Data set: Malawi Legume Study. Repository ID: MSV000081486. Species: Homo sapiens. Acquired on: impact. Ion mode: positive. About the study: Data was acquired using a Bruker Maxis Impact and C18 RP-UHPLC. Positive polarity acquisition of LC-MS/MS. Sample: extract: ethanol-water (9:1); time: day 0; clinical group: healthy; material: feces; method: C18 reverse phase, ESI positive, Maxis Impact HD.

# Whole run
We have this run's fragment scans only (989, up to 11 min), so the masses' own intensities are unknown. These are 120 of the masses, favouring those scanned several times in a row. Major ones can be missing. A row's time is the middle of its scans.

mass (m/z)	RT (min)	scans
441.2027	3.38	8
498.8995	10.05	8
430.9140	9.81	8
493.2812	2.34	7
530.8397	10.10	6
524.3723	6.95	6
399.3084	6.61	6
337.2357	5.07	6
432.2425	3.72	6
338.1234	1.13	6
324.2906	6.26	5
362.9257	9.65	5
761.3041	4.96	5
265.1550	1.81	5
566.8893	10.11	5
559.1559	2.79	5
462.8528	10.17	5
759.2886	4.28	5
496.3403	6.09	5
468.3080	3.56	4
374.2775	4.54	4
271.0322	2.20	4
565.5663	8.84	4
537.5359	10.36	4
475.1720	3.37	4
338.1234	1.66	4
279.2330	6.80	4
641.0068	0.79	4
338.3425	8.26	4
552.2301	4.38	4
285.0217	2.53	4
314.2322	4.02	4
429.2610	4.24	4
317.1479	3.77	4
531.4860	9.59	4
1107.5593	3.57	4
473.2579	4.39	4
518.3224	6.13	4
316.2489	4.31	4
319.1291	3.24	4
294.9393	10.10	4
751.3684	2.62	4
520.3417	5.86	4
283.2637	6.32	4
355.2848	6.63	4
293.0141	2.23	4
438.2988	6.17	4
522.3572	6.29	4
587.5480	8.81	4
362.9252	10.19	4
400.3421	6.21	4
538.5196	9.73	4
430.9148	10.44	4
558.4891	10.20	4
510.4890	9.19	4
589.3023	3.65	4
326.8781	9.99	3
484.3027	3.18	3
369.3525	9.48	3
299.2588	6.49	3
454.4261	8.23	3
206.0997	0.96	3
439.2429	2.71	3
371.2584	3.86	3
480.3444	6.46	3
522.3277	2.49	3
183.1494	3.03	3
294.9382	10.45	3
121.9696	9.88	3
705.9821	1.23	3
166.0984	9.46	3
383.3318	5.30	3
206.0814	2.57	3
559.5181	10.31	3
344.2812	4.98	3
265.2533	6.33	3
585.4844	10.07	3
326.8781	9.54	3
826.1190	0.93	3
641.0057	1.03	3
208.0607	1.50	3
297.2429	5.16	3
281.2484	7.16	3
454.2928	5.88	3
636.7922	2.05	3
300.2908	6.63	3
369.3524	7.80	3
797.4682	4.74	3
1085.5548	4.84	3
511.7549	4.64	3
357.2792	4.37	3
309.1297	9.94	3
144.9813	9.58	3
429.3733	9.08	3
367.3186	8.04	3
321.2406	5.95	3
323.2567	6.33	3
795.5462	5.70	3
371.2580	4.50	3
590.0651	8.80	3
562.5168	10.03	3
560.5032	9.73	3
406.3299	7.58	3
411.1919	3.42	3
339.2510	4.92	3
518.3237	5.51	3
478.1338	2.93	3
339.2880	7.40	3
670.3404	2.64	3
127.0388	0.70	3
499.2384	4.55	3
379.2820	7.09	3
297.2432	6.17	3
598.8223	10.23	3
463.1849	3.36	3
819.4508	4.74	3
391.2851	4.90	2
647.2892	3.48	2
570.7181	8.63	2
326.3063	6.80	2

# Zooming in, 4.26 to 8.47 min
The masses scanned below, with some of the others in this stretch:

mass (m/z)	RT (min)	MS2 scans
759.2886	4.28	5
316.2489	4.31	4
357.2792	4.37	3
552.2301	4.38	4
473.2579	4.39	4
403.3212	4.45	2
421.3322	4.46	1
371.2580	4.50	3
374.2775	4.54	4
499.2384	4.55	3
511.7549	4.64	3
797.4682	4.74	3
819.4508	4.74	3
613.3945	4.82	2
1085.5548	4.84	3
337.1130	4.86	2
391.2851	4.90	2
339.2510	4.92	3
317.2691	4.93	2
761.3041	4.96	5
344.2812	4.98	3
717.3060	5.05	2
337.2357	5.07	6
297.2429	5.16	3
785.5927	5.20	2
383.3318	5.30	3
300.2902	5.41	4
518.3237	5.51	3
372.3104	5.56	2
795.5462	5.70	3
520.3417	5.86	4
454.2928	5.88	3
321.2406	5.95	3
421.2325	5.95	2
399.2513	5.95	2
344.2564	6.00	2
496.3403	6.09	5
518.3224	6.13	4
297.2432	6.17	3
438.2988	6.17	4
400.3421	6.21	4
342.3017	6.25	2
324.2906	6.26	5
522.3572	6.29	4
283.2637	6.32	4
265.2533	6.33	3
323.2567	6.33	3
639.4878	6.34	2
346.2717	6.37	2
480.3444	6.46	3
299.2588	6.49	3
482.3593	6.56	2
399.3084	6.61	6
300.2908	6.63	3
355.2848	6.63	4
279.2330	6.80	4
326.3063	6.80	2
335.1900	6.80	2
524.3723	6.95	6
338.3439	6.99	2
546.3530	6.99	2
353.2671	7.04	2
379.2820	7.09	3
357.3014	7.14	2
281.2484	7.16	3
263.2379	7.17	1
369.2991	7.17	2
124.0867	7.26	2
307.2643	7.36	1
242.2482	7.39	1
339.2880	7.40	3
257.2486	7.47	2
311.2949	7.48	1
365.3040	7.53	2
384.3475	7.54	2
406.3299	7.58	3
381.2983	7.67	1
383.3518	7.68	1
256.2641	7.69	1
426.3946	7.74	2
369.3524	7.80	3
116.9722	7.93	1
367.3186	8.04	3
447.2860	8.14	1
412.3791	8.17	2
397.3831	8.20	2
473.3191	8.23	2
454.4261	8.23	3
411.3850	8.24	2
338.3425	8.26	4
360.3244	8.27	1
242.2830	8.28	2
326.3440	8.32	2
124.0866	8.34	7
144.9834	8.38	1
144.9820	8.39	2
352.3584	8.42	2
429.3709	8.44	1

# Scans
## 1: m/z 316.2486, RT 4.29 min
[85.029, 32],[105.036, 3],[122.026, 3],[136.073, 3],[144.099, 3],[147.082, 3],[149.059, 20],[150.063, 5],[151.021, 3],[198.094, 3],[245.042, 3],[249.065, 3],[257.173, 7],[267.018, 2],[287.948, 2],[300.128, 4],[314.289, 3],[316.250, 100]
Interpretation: Composition C17H34NO4+; not identified further. Estimated probability 0.99. Class: Fatty Acyls.
Assigned peaks: 85.029 = C4H5O2+; 147.082 = C10H11O+; 149.059 = C9H9O2+; 257.173 = C14H25O4+; 316.250 = C17H34NO4+ precursor

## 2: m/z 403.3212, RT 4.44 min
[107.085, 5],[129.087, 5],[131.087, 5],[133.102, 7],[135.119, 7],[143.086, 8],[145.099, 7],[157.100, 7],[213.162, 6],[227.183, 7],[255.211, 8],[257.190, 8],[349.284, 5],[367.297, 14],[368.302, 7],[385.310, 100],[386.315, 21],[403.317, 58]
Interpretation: Composition C26H43O3+; not identified further. Estimated probability 1.00. Class: Steroids and steroid derivatives.
Assigned peaks: 107.085 = C8H11+; 131.087 = C10H11+; 133.102 = C10H13+; 143.086 = C11H11+; 157.100 = C12H13+; 213.162 = C16H21+; 255.211 = C19H27+; 257.190 = C18H25O+; 367.297 = C26H39O+; 385.310 = C26H41O2+; 403.317 = C26H43O3+ precursor

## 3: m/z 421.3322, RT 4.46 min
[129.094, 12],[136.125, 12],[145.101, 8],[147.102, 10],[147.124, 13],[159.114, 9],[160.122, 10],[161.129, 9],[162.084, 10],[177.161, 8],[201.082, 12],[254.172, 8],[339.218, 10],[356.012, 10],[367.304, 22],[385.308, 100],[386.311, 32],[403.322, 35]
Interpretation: [M+H]+ of C26H44O4; a weak lead is Obeticholic acid, CCC1C(O)C2C3CCC(C(C)CCC(=O)O)C3(C)CCC2C2(C)CCC(O)CC12 or something close to it. Estimated probability 0.56. Class: Steroids and steroid derivatives.
Ranked candidates for C26H44O4 [M+H]+: Obeticholic acid, CCC1C(O)C2C3CCC(C(C)CCC(=O)O)C3(C)CCC2C2(C)CCC(O)CC12 0.22; COC(=O)CCC(C)C1CCC2C3C(CCC12C)C1(C)CCC(O)CC1CC3(C)O 0.14; CCC1(O)CC2CC(O)CCC2(C)C2CCC3(C)C(C(C)CCC(=O)O)CCC3C21 0.10; not listed 0.54
Assigned peaks: 145.101 = C11H13+; 147.102 = C7H15O3+; 385.308 = C26H41O2+; 403.322 = C26H43O3+

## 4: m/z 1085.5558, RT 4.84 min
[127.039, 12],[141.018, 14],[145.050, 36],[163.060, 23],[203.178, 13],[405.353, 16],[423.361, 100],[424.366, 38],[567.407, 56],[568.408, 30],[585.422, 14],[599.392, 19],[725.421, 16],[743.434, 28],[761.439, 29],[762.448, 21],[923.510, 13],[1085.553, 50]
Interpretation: C54H85O22+; most likely C54H84O22 as [M+H]+. No structure assigned. Estimated probability 0.91.
Ranked candidates for C54H84O22 [M+H]+: CC1=C(O)C(=O)CC(OC2CC(C)(C)CC3C4=CCC5C6(C)CCC(OC7OC(C(=O)O)C(O)C(O)C7OC7OC(CO)C(O)C(O)C7OC7OC(CO)C(O)C(O)C7O)C(C)(CO)C6CCC5(C)C4(C)CCC23C)O1 0.49; CC1=C(O)C(=O)CC(OC23CCC(C)(C)CC2C2=CCC4C5(C)CCC(OC6OC(C(=O)O)C(O)C(O)C6OC6OC(CO)C(O)C(O)C6OC6OC(CO)C(O)C(O)C6O)C(C)(CO)C5CCC4(C)C2(C)CC3C)O1 0.12; not listed 0.39
Assigned peaks: 127.039 = C6H7O3+; 141.018 = C6H5O4+; 145.050 = C6H9O4+; 163.060 = C6H11O5+; 405.353 = C30H45+; 423.361 = C30H47O+; 599.392 = C36H55O7+; 743.434 = C42H63O11+; 1085.553 = C54H85O22+ precursor

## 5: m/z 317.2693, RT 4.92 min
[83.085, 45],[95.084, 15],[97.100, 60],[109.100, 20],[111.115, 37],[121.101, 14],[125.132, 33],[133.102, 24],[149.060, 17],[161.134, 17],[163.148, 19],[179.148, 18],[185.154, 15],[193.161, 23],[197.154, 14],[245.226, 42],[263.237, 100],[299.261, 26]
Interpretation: C18H37O4+; most likely C18H36O4 as [M+H]+. No structure assigned. Estimated probability 0.97. Class: Fatty Acyls.
Assigned peaks: 83.085 = C6H11+; 97.100 = C7H13+; 121.101 = C9H13+; 125.132 = C9H17+; 133.102 = C10H13+; 161.134 = C12H17+; 163.148 = C12H19+; 185.154 = C11H21O2+; 245.226 = C18H29+; 263.237 = C18H31O+; 299.261 = C18H35O3+

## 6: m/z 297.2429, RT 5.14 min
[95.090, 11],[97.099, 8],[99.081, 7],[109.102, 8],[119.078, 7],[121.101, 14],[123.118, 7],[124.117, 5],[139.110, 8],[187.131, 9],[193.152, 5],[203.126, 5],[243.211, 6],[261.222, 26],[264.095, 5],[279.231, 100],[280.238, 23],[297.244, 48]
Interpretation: Composition C18H33O3+; not identified further. Estimated probability 1.00.
Assigned peaks: 99.081 = C6H11O+; 109.102 = C8H13+; 121.101 = C9H13+; 123.118 = C9H15+; 243.211 = C18H27+; 261.222 = C18H29O+; 279.231 = C18H31O2+; 297.244 = C18H33O3+ precursor

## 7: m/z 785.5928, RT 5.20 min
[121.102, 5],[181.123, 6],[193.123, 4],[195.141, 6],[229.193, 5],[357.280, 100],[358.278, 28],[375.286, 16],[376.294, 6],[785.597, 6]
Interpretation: Composition C48H81O8+; not identified further. Estimated probability 0.99.
Assigned peaks: 121.102 = C9H13+; 181.123 = C11H17O2+; 193.123 = C12H17O2+; 357.280 = C24H37O2+; 785.597 = C48H81O8+ precursor

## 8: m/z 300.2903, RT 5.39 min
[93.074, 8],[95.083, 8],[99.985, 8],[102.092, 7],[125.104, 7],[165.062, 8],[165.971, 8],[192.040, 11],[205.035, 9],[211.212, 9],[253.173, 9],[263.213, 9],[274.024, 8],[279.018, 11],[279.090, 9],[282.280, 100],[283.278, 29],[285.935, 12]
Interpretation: Composition C18H38NO2+; not identified further. Estimated probability 1.00.
Assigned peaks: 102.092 = C5H12NO+; 282.280 = C18H36NO+

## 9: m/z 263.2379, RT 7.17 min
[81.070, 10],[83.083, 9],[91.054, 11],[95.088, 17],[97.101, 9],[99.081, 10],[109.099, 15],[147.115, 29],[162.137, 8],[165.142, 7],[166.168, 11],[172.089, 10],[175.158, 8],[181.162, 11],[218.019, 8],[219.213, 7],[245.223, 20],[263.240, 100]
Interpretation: Small ions: 97.101 C7H13+, 91.054 C7H7+, 81.070 C6H9+. Often a marker: 91.054 (benzyl or tropylium); isomers are possible.

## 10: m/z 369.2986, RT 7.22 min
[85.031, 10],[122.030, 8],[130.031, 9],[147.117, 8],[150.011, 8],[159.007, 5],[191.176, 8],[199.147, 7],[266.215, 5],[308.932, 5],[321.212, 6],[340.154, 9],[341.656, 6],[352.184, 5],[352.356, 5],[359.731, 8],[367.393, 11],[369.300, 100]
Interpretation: Ion formula probably C22H41O4+. This scan alone may not settle the call.

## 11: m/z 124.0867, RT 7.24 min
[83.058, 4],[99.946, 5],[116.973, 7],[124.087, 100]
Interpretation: Composition C6H10N3+; not identified further. This scan alone may not settle the call.

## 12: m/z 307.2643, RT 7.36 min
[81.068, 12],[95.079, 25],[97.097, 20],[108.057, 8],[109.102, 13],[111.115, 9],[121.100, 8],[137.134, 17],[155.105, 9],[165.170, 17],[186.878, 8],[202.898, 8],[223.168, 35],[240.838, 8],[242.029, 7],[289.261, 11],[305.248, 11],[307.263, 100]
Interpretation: Ion formula probably C20H35O2+.

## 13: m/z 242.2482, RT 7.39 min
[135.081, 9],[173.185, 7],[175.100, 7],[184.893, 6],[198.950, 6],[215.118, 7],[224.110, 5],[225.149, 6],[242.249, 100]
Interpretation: Ion formula probably C15H32NO+. This scan alone may not settle the call.

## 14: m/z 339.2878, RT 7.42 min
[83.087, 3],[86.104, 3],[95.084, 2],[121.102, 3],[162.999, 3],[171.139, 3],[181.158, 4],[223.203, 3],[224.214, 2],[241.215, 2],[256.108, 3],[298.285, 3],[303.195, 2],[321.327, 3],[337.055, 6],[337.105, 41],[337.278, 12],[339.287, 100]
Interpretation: Ion formula probably C21H39O3+. This scan alone may not settle the call.

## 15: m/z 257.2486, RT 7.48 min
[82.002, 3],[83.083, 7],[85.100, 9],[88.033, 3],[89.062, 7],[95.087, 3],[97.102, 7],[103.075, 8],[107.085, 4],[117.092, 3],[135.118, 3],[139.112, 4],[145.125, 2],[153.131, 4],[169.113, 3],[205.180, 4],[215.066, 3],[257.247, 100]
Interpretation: Composition C16H33O2+; not identified further.

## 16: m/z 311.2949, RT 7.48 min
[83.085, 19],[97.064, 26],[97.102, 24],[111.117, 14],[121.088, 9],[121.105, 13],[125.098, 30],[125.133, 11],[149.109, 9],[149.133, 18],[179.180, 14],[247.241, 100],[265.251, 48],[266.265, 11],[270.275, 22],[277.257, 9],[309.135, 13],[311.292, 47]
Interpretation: C20H39O2+; most likely C20H38O2 as [M+H]+. No structure assigned. Estimated probability 0.80. Class: Fatty Acyls.
Assigned peaks: 83.085 = C6H11+; 97.064 = C6H9O+; 97.102 = C7H13+; 111.117 = C8H15+; 125.133 = C9H17+; 149.133 = C11H17+; 179.180 = C13H23+; 247.241 = C18H31+; 311.292 = C20H39O2+ precursor

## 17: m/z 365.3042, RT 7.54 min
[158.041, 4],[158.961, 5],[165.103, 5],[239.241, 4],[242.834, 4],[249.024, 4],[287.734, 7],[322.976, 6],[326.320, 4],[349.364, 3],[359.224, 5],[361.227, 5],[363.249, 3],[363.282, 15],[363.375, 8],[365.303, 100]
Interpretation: Ion formula probably C23H41O3+. This scan alone may not settle the call.

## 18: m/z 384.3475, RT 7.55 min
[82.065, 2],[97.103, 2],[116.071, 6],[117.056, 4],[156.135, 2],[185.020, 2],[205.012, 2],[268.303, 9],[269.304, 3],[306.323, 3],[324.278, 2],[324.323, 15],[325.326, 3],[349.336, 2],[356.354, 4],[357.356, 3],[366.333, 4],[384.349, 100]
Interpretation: Composition C23H46NO3+; not identified further.

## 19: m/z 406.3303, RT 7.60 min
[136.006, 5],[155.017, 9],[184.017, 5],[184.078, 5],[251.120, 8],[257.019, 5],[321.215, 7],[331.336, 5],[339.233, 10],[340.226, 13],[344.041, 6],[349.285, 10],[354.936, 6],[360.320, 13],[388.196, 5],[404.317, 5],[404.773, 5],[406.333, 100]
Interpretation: Ion formula probably C25H44NO3+. This scan alone may not settle the call.

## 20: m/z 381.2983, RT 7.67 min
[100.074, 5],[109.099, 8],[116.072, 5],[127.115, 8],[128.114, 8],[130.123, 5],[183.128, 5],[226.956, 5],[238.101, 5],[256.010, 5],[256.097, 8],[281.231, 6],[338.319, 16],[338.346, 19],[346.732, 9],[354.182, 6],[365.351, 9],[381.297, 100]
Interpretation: Ion formula probably C23H41O4+. This scan alone may not settle the call.

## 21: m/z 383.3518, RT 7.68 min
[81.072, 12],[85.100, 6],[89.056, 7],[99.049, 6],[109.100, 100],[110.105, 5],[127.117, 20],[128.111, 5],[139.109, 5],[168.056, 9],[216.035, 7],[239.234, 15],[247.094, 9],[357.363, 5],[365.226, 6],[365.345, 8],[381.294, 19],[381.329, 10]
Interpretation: C24H47O3+; most likely C24H46O3 as [M+H]+. No structure assigned. Estimated probability 0.74.
Assigned peaks: 85.100 = C6H13+; 109.100 = C8H13+

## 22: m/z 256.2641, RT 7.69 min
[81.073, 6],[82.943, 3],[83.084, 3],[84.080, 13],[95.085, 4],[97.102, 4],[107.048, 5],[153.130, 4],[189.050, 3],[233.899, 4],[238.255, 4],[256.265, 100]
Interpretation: C16H34NO+; most likely C16H33NO as [M+H]+. No structure assigned.

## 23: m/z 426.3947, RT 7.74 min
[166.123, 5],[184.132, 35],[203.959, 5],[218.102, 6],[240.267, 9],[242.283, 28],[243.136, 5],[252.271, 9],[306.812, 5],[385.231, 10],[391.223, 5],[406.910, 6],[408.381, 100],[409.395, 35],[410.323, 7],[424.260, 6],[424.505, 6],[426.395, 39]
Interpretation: C26H52NO3+; most likely C26H51NO3 as [M+H]+. No structure assigned. Estimated probability 0.70.
Assigned peaks: 166.123 = C10H16NO+; 240.267 = C16H34N+; 242.283 = C16H36N+; 252.271 = C17H34N+; 408.381 = C26H50NO2+; 426.395 = C26H52NO3+ precursor

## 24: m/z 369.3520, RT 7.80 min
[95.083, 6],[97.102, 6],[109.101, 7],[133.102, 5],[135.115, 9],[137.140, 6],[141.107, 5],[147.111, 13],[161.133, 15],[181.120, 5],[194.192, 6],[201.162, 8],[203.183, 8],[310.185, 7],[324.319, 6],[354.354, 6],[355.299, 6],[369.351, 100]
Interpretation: Ion formula probably C27H45+.

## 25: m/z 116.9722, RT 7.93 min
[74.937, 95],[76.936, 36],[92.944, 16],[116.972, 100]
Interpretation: Reads as inorganic or metal-containing ion. This scan alone may not settle the call. Estimated probability 0.67.

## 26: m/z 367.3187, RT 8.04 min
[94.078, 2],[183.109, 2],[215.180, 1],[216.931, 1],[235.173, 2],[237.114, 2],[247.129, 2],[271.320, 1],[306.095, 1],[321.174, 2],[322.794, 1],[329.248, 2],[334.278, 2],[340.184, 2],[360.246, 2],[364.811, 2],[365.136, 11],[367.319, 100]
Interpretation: Ion formula probably C21H44NaO3+. This scan alone may not settle the call.

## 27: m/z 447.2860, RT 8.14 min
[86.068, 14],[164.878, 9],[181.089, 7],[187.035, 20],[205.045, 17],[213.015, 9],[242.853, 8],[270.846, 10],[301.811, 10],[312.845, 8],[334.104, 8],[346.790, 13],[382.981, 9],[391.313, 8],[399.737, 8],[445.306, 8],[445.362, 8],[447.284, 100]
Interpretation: Ion formula probably C28H40NaO3+. This scan alone may not settle the call.

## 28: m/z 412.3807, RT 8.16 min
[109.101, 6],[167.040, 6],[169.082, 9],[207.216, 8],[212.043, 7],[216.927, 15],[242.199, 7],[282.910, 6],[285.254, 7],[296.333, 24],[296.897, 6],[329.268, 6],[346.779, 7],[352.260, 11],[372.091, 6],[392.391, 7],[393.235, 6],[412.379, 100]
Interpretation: Small ions: 109.101 C8H13+.

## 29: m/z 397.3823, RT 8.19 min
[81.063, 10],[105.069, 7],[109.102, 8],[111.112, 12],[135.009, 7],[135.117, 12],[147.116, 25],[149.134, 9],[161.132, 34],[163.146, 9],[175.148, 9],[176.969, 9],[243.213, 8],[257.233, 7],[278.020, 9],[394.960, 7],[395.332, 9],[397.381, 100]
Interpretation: Composition C29H49+; not identified further.

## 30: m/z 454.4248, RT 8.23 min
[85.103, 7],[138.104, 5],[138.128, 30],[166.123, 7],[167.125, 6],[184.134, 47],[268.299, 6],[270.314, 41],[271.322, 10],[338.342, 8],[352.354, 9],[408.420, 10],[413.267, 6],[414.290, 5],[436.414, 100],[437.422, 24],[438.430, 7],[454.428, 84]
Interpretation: [M+H]+ of C28H55NO3; a weak lead is 10-(octadecylamino)-10-oxodecanoic acid, CCCCCCCCCCCCCCCCCCNC(=O)CCCCCCCCC(=O)O or something close to it. Estimated probability 0.64. Class: Fatty Acyls.
Assigned peaks: 138.128 = C9H16N+; 166.123 = C10H16NO+; 184.134 = C10H18NO2+; 268.299 = C18H38N+; 270.314 = C18H40N+; 338.342 = C22H44NO+; 408.420 = C27H54NO+; 436.414 = C28H54NO2+; 454.428 = C28H56NO3+ precursor

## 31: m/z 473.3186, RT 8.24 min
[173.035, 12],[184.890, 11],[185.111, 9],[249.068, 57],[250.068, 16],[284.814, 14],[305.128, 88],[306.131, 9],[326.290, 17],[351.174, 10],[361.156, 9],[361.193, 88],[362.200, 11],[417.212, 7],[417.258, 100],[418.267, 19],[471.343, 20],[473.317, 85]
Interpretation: C29H46O3P+; most likely C29H45O3P as [M+H]+. No structure assigned. Estimated probability 0.89. Class: Benzene and substituted derivatives.
Ranked candidates for C29H45O3P [M+H]+: CC(C)(C)c1ccc(OP(C)(=O)Oc2ccc(C(C)(C)C)cc2C(C)(C)C)c(C(C)(C)C)c1 0.25; bis(2,4-ditert-butylphenyl) methyl phosphite, COP(Oc1ccc(C(C)(C)C)cc1C(C)(C)C)Oc1ccc(C(C)(C)C)cc1C(C)(C)C 0.14; Cc1cc(C(C)(C)C)c(OP(O)Oc2ccc(C(C)(C)C)cc2C(C)(C)C)c(C(C)(C)C)c1 0.11; not listed 0.50
Assigned peaks: 173.035 = C7H10O3P+; 249.068 = C13H14O3P+; 305.128 = C17H22O3P+; 361.193 = C21H30O3P+; 417.258 = C25H38O3P+; 473.317 = C29H46O3P+ precursor

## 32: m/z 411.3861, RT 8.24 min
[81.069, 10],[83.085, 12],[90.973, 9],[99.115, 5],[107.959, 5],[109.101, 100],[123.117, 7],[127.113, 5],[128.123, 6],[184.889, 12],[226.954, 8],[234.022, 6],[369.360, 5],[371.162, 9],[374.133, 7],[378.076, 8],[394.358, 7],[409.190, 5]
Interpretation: Composition C26H51O3+; not identified further. This scan alone may not settle the call. Estimated probability 0.94.
Ranked candidates for C26H50O3 [M+H]+: 4-(oxolan-2-yl)butan-2-yl octadecanoate, CCCCCCCCCCCCCCCCCC(=O)OC(C)CCC1CCCO1 0.06; 6-(oxiran-2-yl)hexyl octadecanoate, CCCCCCCCCCCCCCCCCC(=O)OCCCCCCC1CO1 0.04; not listed 0.90
Assigned peaks: 81.069 = C6H9+; 83.085 = C6H11+; 109.101 = C8H13+; 123.117 = C9H15+; 127.113 = C8H15O+

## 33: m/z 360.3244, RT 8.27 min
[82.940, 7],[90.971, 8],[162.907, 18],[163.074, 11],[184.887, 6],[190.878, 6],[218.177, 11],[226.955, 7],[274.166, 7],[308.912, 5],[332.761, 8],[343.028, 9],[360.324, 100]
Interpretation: Composition C22H43NNaO+; not identified further. This ion alone may not settle the call.

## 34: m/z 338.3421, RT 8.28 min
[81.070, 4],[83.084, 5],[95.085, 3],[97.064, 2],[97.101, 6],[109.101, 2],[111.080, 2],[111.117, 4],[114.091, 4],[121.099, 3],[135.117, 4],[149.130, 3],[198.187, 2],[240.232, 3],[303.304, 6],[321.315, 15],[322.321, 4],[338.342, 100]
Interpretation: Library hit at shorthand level: FA 22:1 amide | C22H43NO | [M+H]+. Belongs to fatty acid amide.
Assigned peaks: 81.070 = C6H9+; 95.085 = C7H11+; 97.064 = C6H9O+; 97.101 = C7H13+; 109.101 = C8H13+; 111.080 = C7H11O+; 111.117 = C8H15+; 114.091 = C6H12NO+; 135.117 = C10H15+; 240.232 = C15H30NO+; 303.304 = C22H39+; 321.315 = C22H41O+; 338.342 = C22H44NO+ precursor

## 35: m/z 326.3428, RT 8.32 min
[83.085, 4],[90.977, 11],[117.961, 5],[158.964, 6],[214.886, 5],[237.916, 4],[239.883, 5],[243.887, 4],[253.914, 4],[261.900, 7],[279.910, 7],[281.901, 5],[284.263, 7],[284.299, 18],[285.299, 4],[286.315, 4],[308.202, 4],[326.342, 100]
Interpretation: Ion formula probably C21H44NO+. This scan alone may not settle the call.

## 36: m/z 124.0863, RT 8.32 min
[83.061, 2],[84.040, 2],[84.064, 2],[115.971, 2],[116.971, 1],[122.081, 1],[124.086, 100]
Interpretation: Composition C6H10N3+; not identified further. This scan alone may not settle the call.

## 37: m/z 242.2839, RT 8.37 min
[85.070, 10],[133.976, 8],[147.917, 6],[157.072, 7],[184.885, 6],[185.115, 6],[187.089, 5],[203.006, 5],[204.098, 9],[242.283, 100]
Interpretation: Ion formula probably C16H36N+.

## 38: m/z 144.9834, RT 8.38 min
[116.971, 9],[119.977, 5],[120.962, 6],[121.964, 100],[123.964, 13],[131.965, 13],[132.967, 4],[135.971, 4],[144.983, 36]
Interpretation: Ion formula probably C5H2N2NaS+. This scan alone may not settle the call. Much of the strong signal is not assigned to this ion.

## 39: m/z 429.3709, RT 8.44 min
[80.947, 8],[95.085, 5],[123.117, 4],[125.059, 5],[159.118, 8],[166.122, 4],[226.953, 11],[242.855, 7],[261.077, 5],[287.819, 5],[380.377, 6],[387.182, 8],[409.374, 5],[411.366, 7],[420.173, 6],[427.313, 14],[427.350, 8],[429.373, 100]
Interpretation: Ion formula probably C29H49O2+. This scan alone may not settle the call.

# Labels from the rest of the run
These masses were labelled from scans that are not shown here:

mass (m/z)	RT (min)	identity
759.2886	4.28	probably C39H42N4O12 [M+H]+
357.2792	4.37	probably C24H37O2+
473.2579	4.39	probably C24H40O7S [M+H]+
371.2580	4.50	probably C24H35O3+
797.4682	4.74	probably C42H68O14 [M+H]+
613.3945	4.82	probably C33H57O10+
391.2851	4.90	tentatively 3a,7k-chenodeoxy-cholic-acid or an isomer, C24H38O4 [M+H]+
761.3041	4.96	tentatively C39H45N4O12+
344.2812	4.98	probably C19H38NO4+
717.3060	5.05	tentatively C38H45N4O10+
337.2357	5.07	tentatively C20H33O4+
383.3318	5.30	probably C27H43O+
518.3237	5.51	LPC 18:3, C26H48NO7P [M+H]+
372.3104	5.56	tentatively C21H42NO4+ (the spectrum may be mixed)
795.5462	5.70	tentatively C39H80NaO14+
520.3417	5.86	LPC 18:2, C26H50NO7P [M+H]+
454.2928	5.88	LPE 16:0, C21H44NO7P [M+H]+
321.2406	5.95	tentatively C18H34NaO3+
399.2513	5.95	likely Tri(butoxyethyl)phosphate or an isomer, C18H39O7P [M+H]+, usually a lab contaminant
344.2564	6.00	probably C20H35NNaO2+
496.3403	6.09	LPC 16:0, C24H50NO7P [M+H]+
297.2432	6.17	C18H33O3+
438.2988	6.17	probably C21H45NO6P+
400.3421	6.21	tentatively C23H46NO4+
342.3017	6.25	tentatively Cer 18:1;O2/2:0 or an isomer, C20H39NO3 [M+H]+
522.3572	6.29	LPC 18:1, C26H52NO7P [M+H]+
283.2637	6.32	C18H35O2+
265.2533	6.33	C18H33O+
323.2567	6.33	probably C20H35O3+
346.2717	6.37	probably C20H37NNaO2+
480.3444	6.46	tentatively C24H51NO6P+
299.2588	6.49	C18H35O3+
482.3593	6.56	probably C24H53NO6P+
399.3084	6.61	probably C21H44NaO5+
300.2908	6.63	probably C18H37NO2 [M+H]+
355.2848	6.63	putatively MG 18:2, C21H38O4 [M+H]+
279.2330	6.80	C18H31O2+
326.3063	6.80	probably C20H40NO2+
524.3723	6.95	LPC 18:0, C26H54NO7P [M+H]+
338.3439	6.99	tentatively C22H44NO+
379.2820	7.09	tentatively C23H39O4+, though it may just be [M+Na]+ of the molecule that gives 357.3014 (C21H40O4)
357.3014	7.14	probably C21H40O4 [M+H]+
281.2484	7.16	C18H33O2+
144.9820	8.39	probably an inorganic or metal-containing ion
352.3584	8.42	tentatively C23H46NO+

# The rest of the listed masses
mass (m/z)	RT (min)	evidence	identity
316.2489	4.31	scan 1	C17H34NO4+
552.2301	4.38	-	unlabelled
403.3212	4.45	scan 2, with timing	probably [M+H-H2O]+ of the molecule that gives 421.3322 (tentatively Obeticholic acid or an isomer)
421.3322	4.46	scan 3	tentatively Obeticholic acid or an isomer, C26H44O4 [M+H]+
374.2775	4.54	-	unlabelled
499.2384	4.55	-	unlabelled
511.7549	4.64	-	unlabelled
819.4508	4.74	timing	probably [M+Na]+ of the molecule that gives 797.4682 (C42H68O14)
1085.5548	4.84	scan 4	probably C54H84O22 [M+H]+
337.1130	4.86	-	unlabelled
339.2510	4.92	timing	probably [M+Na]+ of the molecule that gives 317.2691 (C18H36O4)
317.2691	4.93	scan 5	probably C18H36O4 [M+H]+
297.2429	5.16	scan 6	C18H33O3+
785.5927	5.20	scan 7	C48H81O8+
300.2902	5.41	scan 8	C18H38NO2+
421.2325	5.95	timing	probably [M+Na]+ of the molecule that gives 399.2513 (likely Tri(butoxyethyl)phosphate or an isomer), usually a lab contaminant
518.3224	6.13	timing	probably [M+Na]+ of the molecule that gives 496.3403 (LPC 16:0)
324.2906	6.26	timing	probably [M+H-H2O]+ of the molecule that gives 342.3017 (tentatively Cer 18:1;O2/2:0 or an isomer)
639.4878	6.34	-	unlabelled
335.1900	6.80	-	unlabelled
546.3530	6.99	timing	probably [M+Na]+ of the molecule that gives 524.3723 (LPC 18:0)
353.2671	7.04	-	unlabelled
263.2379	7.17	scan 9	unlabelled
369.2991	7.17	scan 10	tentatively C22H41O4+
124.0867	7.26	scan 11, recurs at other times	probably C6H10N3+ (perhaps background, or a peak's tail)
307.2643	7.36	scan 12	tentatively C20H35O2+
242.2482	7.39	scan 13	tentatively C15H32NO+
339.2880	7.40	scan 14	tentatively C21H39O3+
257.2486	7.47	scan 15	probably C16H33O2+
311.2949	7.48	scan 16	probably C20H38O2 [M+H]+
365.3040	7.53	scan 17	tentatively C23H41O3+
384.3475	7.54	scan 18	probably C23H46NO3+
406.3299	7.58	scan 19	tentatively C25H44NO3+
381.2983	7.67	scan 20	tentatively C23H41O4+
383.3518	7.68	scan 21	probably C24H46O3 [M+H]+
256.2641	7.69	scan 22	probably C16H33NO [M+H]+
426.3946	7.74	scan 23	probably C26H51NO3 [M+H]+
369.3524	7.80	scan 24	tentatively C27H45+
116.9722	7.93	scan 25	probably an inorganic or metal-containing ion
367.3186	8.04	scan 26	tentatively C21H44NaO3+
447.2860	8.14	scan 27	tentatively C28H40NaO3+
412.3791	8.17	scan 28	unlabelled
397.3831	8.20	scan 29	probably C29H49+
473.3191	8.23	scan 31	probably C29H45O3P [M+H]+
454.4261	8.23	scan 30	tentatively 10-(octadecylamino)-10-oxodecanoic acid or an isomer, C28H55NO3 [M+H]+, usually a lab contaminant
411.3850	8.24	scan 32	probably C26H51O3+
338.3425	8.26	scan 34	putatively FA 22:1 amide, C22H43NO [M+H]+, usually a lab contaminant
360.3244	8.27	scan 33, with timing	probably [M+Na]+ of the molecule that gives 338.3425 (putatively FA 22:1 amide), usually a lab contaminant
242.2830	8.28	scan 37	tentatively C16H36N+
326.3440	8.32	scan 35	tentatively C21H44NO+
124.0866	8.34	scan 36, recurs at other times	probably C6H10N3+ (perhaps background, or a peak's tail)
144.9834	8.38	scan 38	tentatively C5H2N2NaS+ (the spectrum may be mixed)
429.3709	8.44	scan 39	tentatively C29H49O2+

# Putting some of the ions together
- At 4.46 min, 2 masses probably come from one molecule, tentatively Obeticholic acid or an isomer (C26H44O4): 421.3322 [M+H]+ and 403.3212 [M+H-H2O]+.
- At 4.74 min, 2 masses probably come from one molecule, C42H68O14: 797.4682 [M+H]+ and 819.4508 [M+Na]+.
- At 4.93 min, 2 masses probably come from one molecule, C18H36O4: 317.2691 [M+H]+ and 339.2510 [M+Na]+.
- At 5.95 min, 2 masses probably come from one molecule, likely Tri(butoxyethyl)phosphate or an isomer (C18H39O7P), usually a lab contaminant: 399.2513 [M+H]+ and 421.2325 [M+Na]+.
- At 6.09 min, 2 masses probably come from one molecule, LPC 16:0 (C24H50NO7P): 496.3403 [M+H]+ and 518.3224 [M+Na]+.
- At 6.25 min, 2 masses probably come from one molecule, tentatively Cer 18:1;O2/2:0 or an isomer (C20H39NO3): 342.3017 [M+H]+ and 324.2906 [M+H-H2O]+.
- At 6.95 min, 2 masses probably come from one molecule, LPC 18:0 (C26H54NO7P): 524.3723 [M+H]+ and 546.3530 [M+Na]+.
- At 8.26 min, 2 masses probably come from one molecule, putatively FA 22:1 amide (C22H43NO), usually a lab contaminant: 338.3425 [M+H]+ and 360.3244 [M+Na]+.